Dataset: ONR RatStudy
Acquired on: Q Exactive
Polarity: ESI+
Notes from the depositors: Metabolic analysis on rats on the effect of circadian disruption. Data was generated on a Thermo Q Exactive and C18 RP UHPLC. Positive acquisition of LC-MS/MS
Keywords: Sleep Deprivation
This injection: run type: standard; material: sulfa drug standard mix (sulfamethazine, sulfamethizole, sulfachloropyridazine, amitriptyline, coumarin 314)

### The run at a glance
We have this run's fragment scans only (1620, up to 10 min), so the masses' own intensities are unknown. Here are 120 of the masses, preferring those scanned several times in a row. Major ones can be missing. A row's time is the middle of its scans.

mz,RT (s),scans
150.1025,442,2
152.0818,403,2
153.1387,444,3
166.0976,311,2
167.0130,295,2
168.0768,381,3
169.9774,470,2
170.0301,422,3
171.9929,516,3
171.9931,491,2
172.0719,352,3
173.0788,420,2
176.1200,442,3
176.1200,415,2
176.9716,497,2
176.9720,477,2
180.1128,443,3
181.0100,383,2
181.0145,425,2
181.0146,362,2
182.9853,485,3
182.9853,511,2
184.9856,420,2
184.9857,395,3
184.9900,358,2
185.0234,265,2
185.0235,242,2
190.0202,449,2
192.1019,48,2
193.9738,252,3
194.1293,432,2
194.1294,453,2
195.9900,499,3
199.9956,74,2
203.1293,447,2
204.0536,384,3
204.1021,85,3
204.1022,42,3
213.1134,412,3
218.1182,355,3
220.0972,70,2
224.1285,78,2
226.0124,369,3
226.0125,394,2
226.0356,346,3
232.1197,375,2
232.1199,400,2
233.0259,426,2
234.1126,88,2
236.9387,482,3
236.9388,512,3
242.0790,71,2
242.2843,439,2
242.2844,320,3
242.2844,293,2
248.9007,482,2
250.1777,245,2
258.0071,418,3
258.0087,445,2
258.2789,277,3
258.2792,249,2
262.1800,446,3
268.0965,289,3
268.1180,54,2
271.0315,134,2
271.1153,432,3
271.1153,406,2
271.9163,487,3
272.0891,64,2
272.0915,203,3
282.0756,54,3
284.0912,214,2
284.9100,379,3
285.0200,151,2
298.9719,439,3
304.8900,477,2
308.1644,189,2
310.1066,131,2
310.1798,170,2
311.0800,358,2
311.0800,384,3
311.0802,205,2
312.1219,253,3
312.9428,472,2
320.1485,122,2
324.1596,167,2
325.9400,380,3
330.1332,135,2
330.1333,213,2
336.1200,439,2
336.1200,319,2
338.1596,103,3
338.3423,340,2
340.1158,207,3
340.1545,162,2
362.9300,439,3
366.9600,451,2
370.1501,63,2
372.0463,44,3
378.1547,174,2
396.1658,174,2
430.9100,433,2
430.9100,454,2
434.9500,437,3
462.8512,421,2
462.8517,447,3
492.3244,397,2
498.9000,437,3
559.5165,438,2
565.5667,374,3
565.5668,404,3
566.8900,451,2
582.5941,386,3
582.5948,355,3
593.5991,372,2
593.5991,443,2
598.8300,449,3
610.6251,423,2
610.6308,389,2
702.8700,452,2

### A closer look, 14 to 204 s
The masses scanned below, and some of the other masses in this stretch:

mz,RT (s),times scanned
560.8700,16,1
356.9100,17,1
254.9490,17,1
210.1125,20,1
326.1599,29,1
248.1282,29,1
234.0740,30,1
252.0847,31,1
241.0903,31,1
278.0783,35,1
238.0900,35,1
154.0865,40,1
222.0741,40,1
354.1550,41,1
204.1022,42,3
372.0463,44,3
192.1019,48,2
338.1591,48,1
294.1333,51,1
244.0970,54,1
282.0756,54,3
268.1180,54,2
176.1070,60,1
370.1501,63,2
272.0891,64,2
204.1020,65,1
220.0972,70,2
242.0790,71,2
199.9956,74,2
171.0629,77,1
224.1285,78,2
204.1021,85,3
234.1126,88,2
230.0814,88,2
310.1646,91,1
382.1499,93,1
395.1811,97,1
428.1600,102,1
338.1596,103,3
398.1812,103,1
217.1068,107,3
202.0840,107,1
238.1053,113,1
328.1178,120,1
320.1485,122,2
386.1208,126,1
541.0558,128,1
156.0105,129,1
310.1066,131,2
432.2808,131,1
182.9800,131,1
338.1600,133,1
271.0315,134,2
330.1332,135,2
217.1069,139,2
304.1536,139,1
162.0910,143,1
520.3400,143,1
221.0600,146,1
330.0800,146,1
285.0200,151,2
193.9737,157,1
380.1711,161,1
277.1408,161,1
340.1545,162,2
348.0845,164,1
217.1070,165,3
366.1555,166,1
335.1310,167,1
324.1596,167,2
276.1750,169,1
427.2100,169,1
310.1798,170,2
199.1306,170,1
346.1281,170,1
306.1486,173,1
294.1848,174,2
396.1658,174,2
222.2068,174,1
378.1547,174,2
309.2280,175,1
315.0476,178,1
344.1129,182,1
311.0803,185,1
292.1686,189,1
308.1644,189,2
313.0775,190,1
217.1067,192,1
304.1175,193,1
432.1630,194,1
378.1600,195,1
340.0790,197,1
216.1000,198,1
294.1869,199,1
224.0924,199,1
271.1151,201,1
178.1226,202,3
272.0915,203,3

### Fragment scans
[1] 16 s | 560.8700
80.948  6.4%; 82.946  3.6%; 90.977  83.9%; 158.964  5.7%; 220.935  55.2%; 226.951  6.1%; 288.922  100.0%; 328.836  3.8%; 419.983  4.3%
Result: Reads as inorganic or metal-containing ion. (p = 0.80)

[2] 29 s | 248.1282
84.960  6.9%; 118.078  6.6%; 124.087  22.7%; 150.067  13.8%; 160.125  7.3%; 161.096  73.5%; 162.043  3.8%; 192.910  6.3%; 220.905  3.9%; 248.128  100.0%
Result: Best ion formula, uncertain: C14H18NO3+. (p = 0.64).
Peak formulas, by exact mass: m/z 161.096 C11H13O+ (C3H5NO2 lost); m/z 248.128 precursor

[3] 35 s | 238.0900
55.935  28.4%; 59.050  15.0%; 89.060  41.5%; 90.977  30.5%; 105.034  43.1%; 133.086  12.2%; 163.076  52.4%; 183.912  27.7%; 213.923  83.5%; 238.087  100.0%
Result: By mass alone: 89.060 C4H9O2+, 59.050 C3H7O+. Commonly read as 89.060 (polyethylene glycol unit), though other structures fit.

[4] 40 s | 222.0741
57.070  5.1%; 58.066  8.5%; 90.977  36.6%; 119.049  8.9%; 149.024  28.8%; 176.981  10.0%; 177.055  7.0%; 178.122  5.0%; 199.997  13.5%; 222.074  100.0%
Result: Best ion formula, uncertain: C9H13NNaO4+. Another ion of the same compound would help confirm this.

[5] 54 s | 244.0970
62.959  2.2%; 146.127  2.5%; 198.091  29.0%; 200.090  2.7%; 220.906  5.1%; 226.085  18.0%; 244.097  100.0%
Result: Ion C14H14NO3+, likely [M+H]+ of C14H13NO3; structure open. (p = 0.72).
Peak formulas, by exact mass: m/z 198.091 C13H12NO+ (CH2O2 lost); m/z 226.085 C14H12NO2+ (H2O lost); m/z 244.097 precursor

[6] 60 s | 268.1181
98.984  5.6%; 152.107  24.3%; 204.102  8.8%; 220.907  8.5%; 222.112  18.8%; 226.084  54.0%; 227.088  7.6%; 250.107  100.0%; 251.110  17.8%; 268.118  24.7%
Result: Ion C13H18NO5+, likely [M+H]+ of C13H17NO5; structure open. (p = 0.84).
Peak formulas, by exact mass: m/z 152.107 C9H14NO+; m/z 204.102 C12H14NO2+ (CH2O2 + H2O lost); m/z 222.112 C12H16NO3+ (CH2O2 lost); m/z 250.107 C13H16NO4+ (H2O lost); m/z 268.118 precursor

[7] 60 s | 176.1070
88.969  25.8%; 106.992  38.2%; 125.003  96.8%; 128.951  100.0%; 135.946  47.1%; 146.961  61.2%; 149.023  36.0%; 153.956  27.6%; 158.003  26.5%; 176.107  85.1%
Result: Best ion formula, uncertain: C11H14NO+. Another ion of the same compound would help confirm this. Much of the strong signal is not assigned to this ion.

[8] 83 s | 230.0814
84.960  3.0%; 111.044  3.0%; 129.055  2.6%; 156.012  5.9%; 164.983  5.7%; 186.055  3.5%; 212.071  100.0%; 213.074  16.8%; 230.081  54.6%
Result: Ion C13H12NO3+, likely [M+H]+ of C13H11NO3; structure open. (p = 0.95).
Peak formulas, by exact mass: m/z 212.071 C13H10NO2+ (H2O lost); m/z 230.081 precursor

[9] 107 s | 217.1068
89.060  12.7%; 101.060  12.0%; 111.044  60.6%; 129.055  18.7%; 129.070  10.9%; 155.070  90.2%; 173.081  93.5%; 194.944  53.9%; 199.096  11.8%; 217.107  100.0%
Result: Composition C10H17O5+; not identified further. (p = 0.93).
Peak formulas, by exact mass: m/z 89.060 C4H9O2+; m/z 101.060 C5H9O2+; m/z 111.044 C6H7O2+; m/z 129.055 C6H9O3+ (C4H8O2 lost); m/z 155.070 C8H11O3+ (C2H6O2 lost); m/z 173.081 C8H13O4+ (C2H4O lost); m/z 199.096 C10H15O4+ (H2O lost); m/z 217.107 precursor

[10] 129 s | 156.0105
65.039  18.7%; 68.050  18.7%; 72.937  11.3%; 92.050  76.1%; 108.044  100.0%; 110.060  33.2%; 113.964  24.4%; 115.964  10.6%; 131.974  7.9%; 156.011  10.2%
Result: Sulfanilic acid, Nc1ccc(S(=O)(=O)O)cc1; C6H7NO3S, [M+H-H2O]+. No standard was run. (p = 0.95). Likely class: Benzene and substituted derivatives.
Peak formulas, by exact mass: m/z 65.039 C5H5+ (CHNO2S lost); m/z 68.050 C4H6N+ (C2O2S lost); m/z 92.050 C6H6N+ (*c1ccc(N)cc1); m/z 108.044 C6H6NO+ (OS lost); m/z 113.964 C3NO2S+ (C3H6 lost); m/z 156.011 precursor
Possible structures for C6H7NO3S [M+H-H2O]+ (probability): Sulfanilic acid, Nc1ccc(S(=O)(=O)O)cc1: 95%; none of these: 5%

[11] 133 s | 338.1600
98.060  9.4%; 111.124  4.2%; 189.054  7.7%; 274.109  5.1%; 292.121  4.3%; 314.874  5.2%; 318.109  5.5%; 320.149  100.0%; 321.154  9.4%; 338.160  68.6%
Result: Ion C17H24NO6+, likely [M+H]+ of C17H23NO6; structure open. (p = 0.73).
Peak formulas, by exact mass: m/z 98.060 C5H8NO+; m/z 189.054 C11H9O3+; m/z 274.109 C15H16NO4+; m/z 320.149 C17H22NO5+ (H2O lost); m/z 338.160 precursor

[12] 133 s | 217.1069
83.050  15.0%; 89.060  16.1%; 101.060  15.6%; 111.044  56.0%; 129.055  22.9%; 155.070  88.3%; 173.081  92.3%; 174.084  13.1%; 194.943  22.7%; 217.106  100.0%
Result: Composition C10H17O5+; not identified further. (p = 0.99).
Peak formulas, by exact mass: m/z 83.050 C5H7O+; m/z 89.060 C4H9O2+; m/z 101.060 C5H9O2+; m/z 111.044 C6H7O2+; m/z 129.055 C6H9O3+ (C4H8O2 lost); m/z 155.070 C8H11O3+ (C2H6O2 lost); m/z 173.081 C8H13O4+ (C2H4O lost); m/z 217.106 precursor

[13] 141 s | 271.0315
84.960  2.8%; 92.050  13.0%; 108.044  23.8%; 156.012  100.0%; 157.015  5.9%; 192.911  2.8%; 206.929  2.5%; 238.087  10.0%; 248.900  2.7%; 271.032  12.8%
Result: sulfamethizole, Cc1nnc(NS(=O)(=O)c2ccc(N)cc2)s1; C9H10N4O2S2, [M+H]+. No standard was run. (p = 0.92). Likely class: Benzene and substituted derivatives.
Peak formulas, by exact mass: m/z 92.050 C6H6N+ (*c1ccc(N)cc1); m/z 108.044 C6H6NO+; m/z 156.012 C6H6NO2S+ (*S(=O)(=O)c1ccc(N)cc1); m/z 271.032 precursor
Possible structures for C9H10N4O2S2 [M+H]+ (probability): sulfamethizole, Cc1nnc(NS(=O)(=O)c2ccc(N)cc2)s1: 92%; none of these: 8%

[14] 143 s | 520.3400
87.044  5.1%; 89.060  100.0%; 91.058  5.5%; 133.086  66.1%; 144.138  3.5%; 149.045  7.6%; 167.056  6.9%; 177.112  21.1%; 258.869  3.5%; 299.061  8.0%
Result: By mass alone: 89.060 C4H9O2+, 87.044 C4H7O2+. Commonly read as 89.060 (polyethylene glycol unit), though other structures fit. Ranked ion formulas (unconfirmed): C26H51NO7P+, score 0.41.

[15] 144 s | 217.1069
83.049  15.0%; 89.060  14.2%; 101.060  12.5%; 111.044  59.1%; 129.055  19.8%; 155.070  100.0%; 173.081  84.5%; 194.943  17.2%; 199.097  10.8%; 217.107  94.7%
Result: Composition C10H17O5+; not identified further. (p = 0.99).
Peak formulas, by exact mass: m/z 83.049 C5H7O+; m/z 89.060 C4H9O2+; m/z 101.060 C5H9O2+; m/z 111.044 C6H7O2+; m/z 129.055 C6H9O3+ (C4H8O2 lost); m/z 155.070 C8H11O3+ (C2H6O2 lost); m/z 173.081 C8H13O4+ (C2H4O lost); m/z 199.097 C10H15O4+ (H2O lost); m/z 217.107 precursor

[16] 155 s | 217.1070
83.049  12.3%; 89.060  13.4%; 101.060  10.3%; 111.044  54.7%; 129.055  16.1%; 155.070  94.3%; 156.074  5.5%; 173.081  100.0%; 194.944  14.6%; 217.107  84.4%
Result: Composition C10H17O5+; not identified further. (p = 0.99).
Peak formulas, by exact mass: m/z 83.049 C5H7O+; m/z 89.060 C4H9O2+; m/z 101.060 C5H9O2+; m/z 111.044 C6H7O2+; m/z 129.055 C6H9O3+ (C4H8O2 lost); m/z 155.070 C8H11O3+ (C2H6O2 lost); m/z 173.081 C8H13O4+ (C2H4O lost); m/z 217.107 precursor

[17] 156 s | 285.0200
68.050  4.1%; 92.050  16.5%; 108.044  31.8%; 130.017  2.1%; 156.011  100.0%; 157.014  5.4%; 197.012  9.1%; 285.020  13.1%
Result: Putatively Sulfachloropyridazine (C10H9ClN4O2S, [M+H]+): Nc1ccc(S(=O)(=O)Nc2ccc(Cl)nn2)cc1 The spectrum does not separate it from Sulfaclozine (Nc1ccc(S(=O)(=O)Nc2cncc(Cl)n2)cc1). Compound class: Benzenoids / Benzene and substituted derivatives.
Peak formulas, by exact mass: m/z 92.050 C6H6N+; m/z 108.044 C6H6NO+; m/z 130.017 C4H5ClN3+; m/z 156.011 C6H6NO2S+; m/z 285.020 precursor

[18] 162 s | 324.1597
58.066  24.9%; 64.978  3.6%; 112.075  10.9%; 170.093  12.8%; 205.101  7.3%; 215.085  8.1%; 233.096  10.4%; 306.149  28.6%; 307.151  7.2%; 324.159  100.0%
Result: Ion C20H22NO3+, likely [M+H]+ of C20H21NO3; structure open. (p = 0.89).
Peak formulas, by exact mass: m/z 58.066 C3H8N+; m/z 112.075 C6H10NO+; m/z 205.101 C16H13+; m/z 215.085 C17H11+; m/z 233.096 C17H13O+ (C3H9NO2 lost); m/z 306.149 C20H20NO2+ (H2O lost); m/z 324.159 precursor

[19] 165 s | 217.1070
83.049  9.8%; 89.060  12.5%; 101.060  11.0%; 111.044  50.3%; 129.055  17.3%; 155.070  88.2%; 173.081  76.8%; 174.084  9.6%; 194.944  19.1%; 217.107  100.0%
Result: Composition C10H17O5+; not identified further. (p = 0.99).
Peak formulas, by exact mass: m/z 83.049 C5H7O+; m/z 89.060 C4H9O2+; m/z 101.060 C5H9O2+; m/z 111.044 C6H7O2+; m/z 129.055 C6H9O3+ (C4H8O2 lost); m/z 155.070 C8H11O3+ (C2H6O2 lost); m/z 173.081 C8H13O4+ (C2H4O lost); m/z 217.107 precursor

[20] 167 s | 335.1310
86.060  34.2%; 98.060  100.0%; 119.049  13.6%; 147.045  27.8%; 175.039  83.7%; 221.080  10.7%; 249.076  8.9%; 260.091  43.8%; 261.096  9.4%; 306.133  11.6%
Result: Best ion formula, uncertain: C17H20NO6+. The selected precursor is its M+1 isotope peak. (p = 0.61)

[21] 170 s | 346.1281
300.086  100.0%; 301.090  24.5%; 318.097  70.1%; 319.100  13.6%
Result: Ion C18H20NO6+, likely [M+H]+ of C18H19NO6; structure open. (p = 0.95).
Peak formulas, by exact mass: m/z 300.086 C16H14NO5+ (C2H6O lost); m/z 318.097 C16H16NO6+ (C2H4 lost)

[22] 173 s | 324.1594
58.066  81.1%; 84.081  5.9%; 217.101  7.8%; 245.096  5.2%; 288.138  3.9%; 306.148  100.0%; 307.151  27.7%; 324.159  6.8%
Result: Ion C20H22NO3+, likely [M+H]+ of C20H21NO3; structure open. (p = 0.87).
Peak formulas, by exact mass: m/z 58.066 C3H8N+; m/z 84.081 C5H10N+; m/z 217.101 C17H13+; m/z 245.096 C18H13O+; m/z 306.148 C20H20NO2+ (H2O lost); m/z 324.159 precursor

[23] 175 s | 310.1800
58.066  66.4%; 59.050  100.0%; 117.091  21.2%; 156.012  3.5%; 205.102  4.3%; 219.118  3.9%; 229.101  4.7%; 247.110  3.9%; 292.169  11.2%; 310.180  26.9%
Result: Composition C20H24NO2+; not identified further. (p = 0.96).
Peak formulas, by exact mass: m/z 58.066 C3H8N+; m/z 59.050 C3H7O+; m/z 117.091 C6H13O2+; m/z 205.102 C16H13+; m/z 229.101 C18H13+; m/z 292.169 C20H22NO+ (H2O lost); m/z 310.180 precursor

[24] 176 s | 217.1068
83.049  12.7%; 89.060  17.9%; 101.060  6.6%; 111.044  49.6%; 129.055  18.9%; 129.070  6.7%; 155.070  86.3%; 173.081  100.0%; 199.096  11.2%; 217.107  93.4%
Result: Composition C10H17O5+; not identified further. (p = 0.99).
Peak formulas, by exact mass: m/z 83.049 C5H7O+; m/z 89.060 C4H9O2+; m/z 101.060 C5H9O2+; m/z 111.044 C6H7O2+; m/z 129.055 C6H9O3+ (C4H8O2 lost); m/z 155.070 C8H11O3+ (C2H6O2 lost); m/z 173.081 C8H13O4+ (C2H4O lost); m/z 199.096 C10H15O4+ (H2O lost); m/z 217.107 precursor

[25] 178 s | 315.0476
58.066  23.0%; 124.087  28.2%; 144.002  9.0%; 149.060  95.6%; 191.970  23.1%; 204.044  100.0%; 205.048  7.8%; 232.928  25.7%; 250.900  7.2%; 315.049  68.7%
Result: By mass alone: 58.066 C3H8N+. Ranked ion formulas (unconfirmed): C12H15N2O4S2+, score 0.29.

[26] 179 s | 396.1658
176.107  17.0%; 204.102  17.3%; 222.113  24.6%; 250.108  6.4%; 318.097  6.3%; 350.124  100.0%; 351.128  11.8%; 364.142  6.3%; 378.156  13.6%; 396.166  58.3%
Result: Composition C19H26NO8+; not identified further. (p = 0.96).
Peak formulas, by exact mass: m/z 176.107 C11H14NO+; m/z 204.102 C12H14NO2+; m/z 222.113 C12H16NO3+; m/z 250.108 C13H16NO4+; m/z 318.097 C16H16NO6+; m/z 350.124 C17H20NO7+ (C2H6O lost); m/z 364.142 C18H22NO7+ (CH4O lost); m/z 378.156 C19H24NO7+ (H2O lost); m/z 396.166 precursor

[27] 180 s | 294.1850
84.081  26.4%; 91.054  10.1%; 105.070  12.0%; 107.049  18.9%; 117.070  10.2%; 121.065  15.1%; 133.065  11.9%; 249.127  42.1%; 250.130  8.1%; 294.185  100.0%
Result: Ion C20H24NO+, likely [M+H]+ of C20H23NO; structure open. (p = 0.98). Likely class: Dibenzocycloheptenes.
Peak formulas, by exact mass: m/z 84.081 C5H10N+; m/z 91.054 C7H7+; m/z 105.070 C8H9+; m/z 107.049 C7H7O+; m/z 117.070 C9H9+; m/z 121.065 C8H9O+; m/z 133.065 C9H9O+; m/z 249.127 C18H17O+ (C2H7N lost); m/z 294.185 precursor

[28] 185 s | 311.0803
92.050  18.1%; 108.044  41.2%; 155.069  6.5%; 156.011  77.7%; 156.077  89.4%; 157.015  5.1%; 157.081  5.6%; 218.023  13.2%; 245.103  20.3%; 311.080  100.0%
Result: [M+H]+, C12H14N4O4S, c1cc(N)ccc1S(=O)(=O)Nc1cc(OC)nc(OC)n1, Sulfadimethoxine [level 2] Could also be Sulfadoxine (COc1ncnc(NS(=O)(=O)c2ccc(N)cc2)c1OC). Belongs to Benzenoids / Benzene and substituted derivatives.
Peak formulas, by exact mass: m/z 92.050 C6H6N+; m/z 108.044 C6H6NO+; m/z 156.011 C6H6NO2S+; m/z 156.077 C6H10N3O2+; m/z 218.023 C6H8N3O4S+ (C6H7N lost); m/z 245.103 C12H13N4O2+ (H2O2S lost); m/z 311.080 precursor

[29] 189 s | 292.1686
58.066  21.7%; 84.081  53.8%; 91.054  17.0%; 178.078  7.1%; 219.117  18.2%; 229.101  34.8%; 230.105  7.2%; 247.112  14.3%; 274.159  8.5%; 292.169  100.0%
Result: Ion C20H22NO+, likely [M+H]+ of C20H21NO; structure open. (p = 0.91). Likely class: Dibenzocycloheptenes.
Peak formulas, by exact mass: m/z 58.066 C3H8N+; m/z 84.081 C5H10N+; m/z 91.054 C7H7+; m/z 219.117 C17H15+ (C3H7NO lost); m/z 229.101 C18H13+; m/z 247.112 C18H15O+ (C2H7N lost); m/z 274.159 C20H20N+ (H2O lost); m/z 292.169 precursor
Possible structures for C20H21NO [M+H]+ (probability): CN(C)CCC=C1c2ccccc2C2OC2c2ccccc21: 24%; CN(C)CCC=C1c2ccccc2CC(=O)c2ccccc21 (in silico): 14%; none of these: 62%

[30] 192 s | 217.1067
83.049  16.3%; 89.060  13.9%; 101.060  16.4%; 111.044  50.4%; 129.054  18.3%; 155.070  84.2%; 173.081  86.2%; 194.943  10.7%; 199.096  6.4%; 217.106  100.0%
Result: Composition C10H17O5+; not identified further. (p = 0.99).
Peak formulas, by exact mass: m/z 83.049 C5H7O+; m/z 89.060 C4H9O2+; m/z 101.060 C5H9O2+; m/z 111.044 C6H7O2+; m/z 129.054 C6H9O3+ (C4H8O2 lost); m/z 155.070 C8H11O3+ (C2H6O2 lost); m/z 173.081 C8H13O4+ (C2H4O lost); m/z 199.096 C10H15O4+ (H2O lost); m/z 217.106 precursor

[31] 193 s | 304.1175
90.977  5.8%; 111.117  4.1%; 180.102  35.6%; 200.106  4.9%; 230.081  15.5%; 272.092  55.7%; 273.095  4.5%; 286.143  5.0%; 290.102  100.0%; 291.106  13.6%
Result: Composition C16H18NO5+; not identified further. (p = 0.95).
Peak formulas, by exact mass: m/z 180.102 C10H14NO2+; m/z 200.106 C13H14NO+; m/z 230.081 C13H12NO3+ (C3H6O2 lost); m/z 272.092 C15H14NO4+ (CH4O lost); m/z 290.102 C15H16NO5+ (CH2 lost)

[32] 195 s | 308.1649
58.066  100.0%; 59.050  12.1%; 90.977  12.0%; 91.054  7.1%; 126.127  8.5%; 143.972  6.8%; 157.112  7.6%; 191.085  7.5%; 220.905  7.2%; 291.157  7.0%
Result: Composition C20H22NO2+; not identified further. (p = 0.96).
Peak formulas, by exact mass: m/z 58.066 C3H8N+; m/z 59.050 C3H7O+; m/z 91.054 C7H7+; m/z 126.127 C8H16N+; m/z 191.085 C15H11+

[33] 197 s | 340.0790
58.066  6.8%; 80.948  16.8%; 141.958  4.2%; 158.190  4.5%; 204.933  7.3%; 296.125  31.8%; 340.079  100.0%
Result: By mass alone: 58.066 C3H8N+.

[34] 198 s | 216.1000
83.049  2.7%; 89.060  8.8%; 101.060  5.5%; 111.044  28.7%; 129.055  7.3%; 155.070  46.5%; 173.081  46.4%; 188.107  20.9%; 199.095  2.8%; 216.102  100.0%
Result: Best ion formula, uncertain: C13H14NO2+.

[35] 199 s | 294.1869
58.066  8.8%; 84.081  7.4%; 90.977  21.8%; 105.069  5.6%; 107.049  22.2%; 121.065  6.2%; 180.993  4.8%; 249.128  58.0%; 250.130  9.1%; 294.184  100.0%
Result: Ion C20H24NO+, likely [M+H]+ of C20H23NO; structure open. (p = 0.95).
Peak formulas, by exact mass: m/z 58.066 C3H8N+; m/z 84.081 C5H10N+; m/z 105.069 C8H9+; m/z 107.049 C7H7O+; m/z 121.065 C8H9O+; m/z 249.128 C18H17O+ (C2H7N lost); m/z 294.184 precursor

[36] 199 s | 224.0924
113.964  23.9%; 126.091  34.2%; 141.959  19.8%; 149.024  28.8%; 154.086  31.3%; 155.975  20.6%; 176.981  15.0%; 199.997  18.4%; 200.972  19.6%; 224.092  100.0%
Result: Ion C11H14NO4+, likely [M+H]+ of C11H13NO4; structure open.

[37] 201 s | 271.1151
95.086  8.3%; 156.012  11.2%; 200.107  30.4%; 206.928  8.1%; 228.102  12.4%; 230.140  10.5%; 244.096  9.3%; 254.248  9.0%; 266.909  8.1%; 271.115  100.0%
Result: Reads as inorganic or metal-containing ion. This scan alone may not settle the call. (p = 0.72)

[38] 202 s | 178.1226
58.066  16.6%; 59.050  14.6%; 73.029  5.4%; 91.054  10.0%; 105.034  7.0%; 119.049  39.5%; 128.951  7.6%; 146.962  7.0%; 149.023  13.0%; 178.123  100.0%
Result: [M]+ of C11H16NO; best candidate, uncertain: trimethyl(phenacyl)azanium, C[N+](C)(C)CC(=O)c1ccccc1. (p = 0.62).
Peak formulas, by exact mass: m/z 58.066 C3H8N+; m/z 59.050 C3H7O+; m/z 91.054 C7H7+ (C4H9NO lost); m/z 105.034 C7H5O+ (C4H11N lost); m/z 119.049 C8H7O+ (C3H9N lost); m/z 178.123 precursor
Possible structures for C11H16NO [M]+ (probability): trimethyl(phenacyl)azanium, C[N+](C)(C)CC(=O)c1ccccc1: 62%; none of these: 38%

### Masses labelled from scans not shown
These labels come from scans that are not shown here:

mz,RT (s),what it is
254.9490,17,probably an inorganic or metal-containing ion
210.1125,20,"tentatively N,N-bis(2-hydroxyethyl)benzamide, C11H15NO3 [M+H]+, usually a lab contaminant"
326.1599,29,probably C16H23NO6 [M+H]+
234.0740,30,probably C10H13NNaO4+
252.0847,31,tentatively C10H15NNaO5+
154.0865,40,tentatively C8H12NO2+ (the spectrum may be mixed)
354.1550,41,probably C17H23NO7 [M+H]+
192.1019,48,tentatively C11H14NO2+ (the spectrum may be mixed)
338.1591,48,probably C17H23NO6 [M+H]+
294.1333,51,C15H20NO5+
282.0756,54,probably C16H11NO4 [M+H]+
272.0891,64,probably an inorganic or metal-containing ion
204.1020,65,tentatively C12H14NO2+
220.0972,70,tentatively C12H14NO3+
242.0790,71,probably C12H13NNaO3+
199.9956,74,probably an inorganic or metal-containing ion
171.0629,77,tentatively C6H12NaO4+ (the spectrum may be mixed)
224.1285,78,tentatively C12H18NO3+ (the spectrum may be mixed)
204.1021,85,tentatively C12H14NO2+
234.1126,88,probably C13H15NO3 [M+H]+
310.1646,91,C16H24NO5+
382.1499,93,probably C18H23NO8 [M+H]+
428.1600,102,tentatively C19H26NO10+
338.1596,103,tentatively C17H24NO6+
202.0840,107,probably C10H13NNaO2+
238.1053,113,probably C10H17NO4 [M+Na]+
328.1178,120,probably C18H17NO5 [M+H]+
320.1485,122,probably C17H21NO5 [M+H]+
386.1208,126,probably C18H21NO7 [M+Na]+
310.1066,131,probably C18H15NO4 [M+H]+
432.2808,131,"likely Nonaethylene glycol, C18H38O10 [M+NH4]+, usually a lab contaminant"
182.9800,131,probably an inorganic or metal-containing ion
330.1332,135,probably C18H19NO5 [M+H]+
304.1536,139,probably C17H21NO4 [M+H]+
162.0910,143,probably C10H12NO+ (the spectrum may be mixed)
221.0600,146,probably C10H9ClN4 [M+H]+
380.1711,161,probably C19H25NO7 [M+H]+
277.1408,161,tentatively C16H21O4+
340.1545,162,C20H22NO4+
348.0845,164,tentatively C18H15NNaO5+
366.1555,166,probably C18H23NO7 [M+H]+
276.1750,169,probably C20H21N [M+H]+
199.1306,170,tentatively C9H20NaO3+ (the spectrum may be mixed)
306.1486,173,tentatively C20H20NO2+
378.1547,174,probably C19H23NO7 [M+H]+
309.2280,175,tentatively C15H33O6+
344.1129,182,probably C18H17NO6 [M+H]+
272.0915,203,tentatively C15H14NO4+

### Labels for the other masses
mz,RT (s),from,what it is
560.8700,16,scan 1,probably an inorganic or metal-containing ion
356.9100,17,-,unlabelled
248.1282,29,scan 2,tentatively C14H18NO3+
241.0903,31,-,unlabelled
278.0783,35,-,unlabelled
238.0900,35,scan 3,unlabelled
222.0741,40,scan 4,tentatively C9H13NNaO4+
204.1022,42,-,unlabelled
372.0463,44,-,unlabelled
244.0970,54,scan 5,probably C14H13NO3 [M+H]+
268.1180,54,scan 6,probably C13H17NO5 [M+H]+
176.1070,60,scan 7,tentatively C11H14NO+ (the spectrum may be mixed)
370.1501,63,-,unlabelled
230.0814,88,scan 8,probably C13H11NO3 [M+H]+
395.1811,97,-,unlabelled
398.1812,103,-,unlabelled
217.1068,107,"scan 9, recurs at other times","C10H17O5+ (perhaps background, or a peak's tail)"
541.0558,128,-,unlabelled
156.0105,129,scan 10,"Sulfanilic acid, C6H7NO3S [M+H-H2O]+, usually a lab contaminant"
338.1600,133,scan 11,probably C17H23NO6 [M+H]+
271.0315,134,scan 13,"sulfamethizole, C9H10N4O2S2 [M+H]+, often an added standard"
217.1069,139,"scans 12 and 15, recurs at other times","C10H17O5+ (perhaps background, or a peak's tail)"
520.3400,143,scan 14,unlabelled
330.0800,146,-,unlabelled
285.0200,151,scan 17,"putatively Sulfachloropyridazine or an isomer, C10H9ClN4O2S [M+H]+, often an added standard"
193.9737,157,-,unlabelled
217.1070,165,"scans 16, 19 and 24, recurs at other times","C10H17O5+ (perhaps background, or a peak's tail)"
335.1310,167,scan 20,perhaps an isotope peak of C17H20NO6+
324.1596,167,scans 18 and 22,probably C20H21NO3 [M+H]+
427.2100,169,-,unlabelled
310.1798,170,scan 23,C20H24NO2+
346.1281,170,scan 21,probably C18H19NO6 [M+H]+
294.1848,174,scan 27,probably C20H23NO [M+H]+
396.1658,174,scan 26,C19H26NO8+
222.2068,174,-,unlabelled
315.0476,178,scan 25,unlabelled
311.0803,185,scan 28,"putatively Sulfadimethoxine or an isomer, C12H14N4O4S [M+H]+, often an added standard"
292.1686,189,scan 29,probably C20H21NO [M+H]+
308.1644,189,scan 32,C20H22NO2+
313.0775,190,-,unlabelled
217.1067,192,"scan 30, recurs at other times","C10H17O5+ (perhaps background, or a peak's tail)"
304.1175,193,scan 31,C16H18NO5+
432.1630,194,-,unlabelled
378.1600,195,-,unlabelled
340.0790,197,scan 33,unlabelled
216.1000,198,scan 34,tentatively C13H14NO2+
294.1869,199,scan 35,probably C20H23NO [M+H]+
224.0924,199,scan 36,probably C11H13NO4 [M+H]+
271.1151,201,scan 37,probably an inorganic or metal-containing ion
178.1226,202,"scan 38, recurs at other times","tentatively trimethyl(phenacyl)azanium, C11H16NO [M]+ (perhaps background, or a peak's tail)"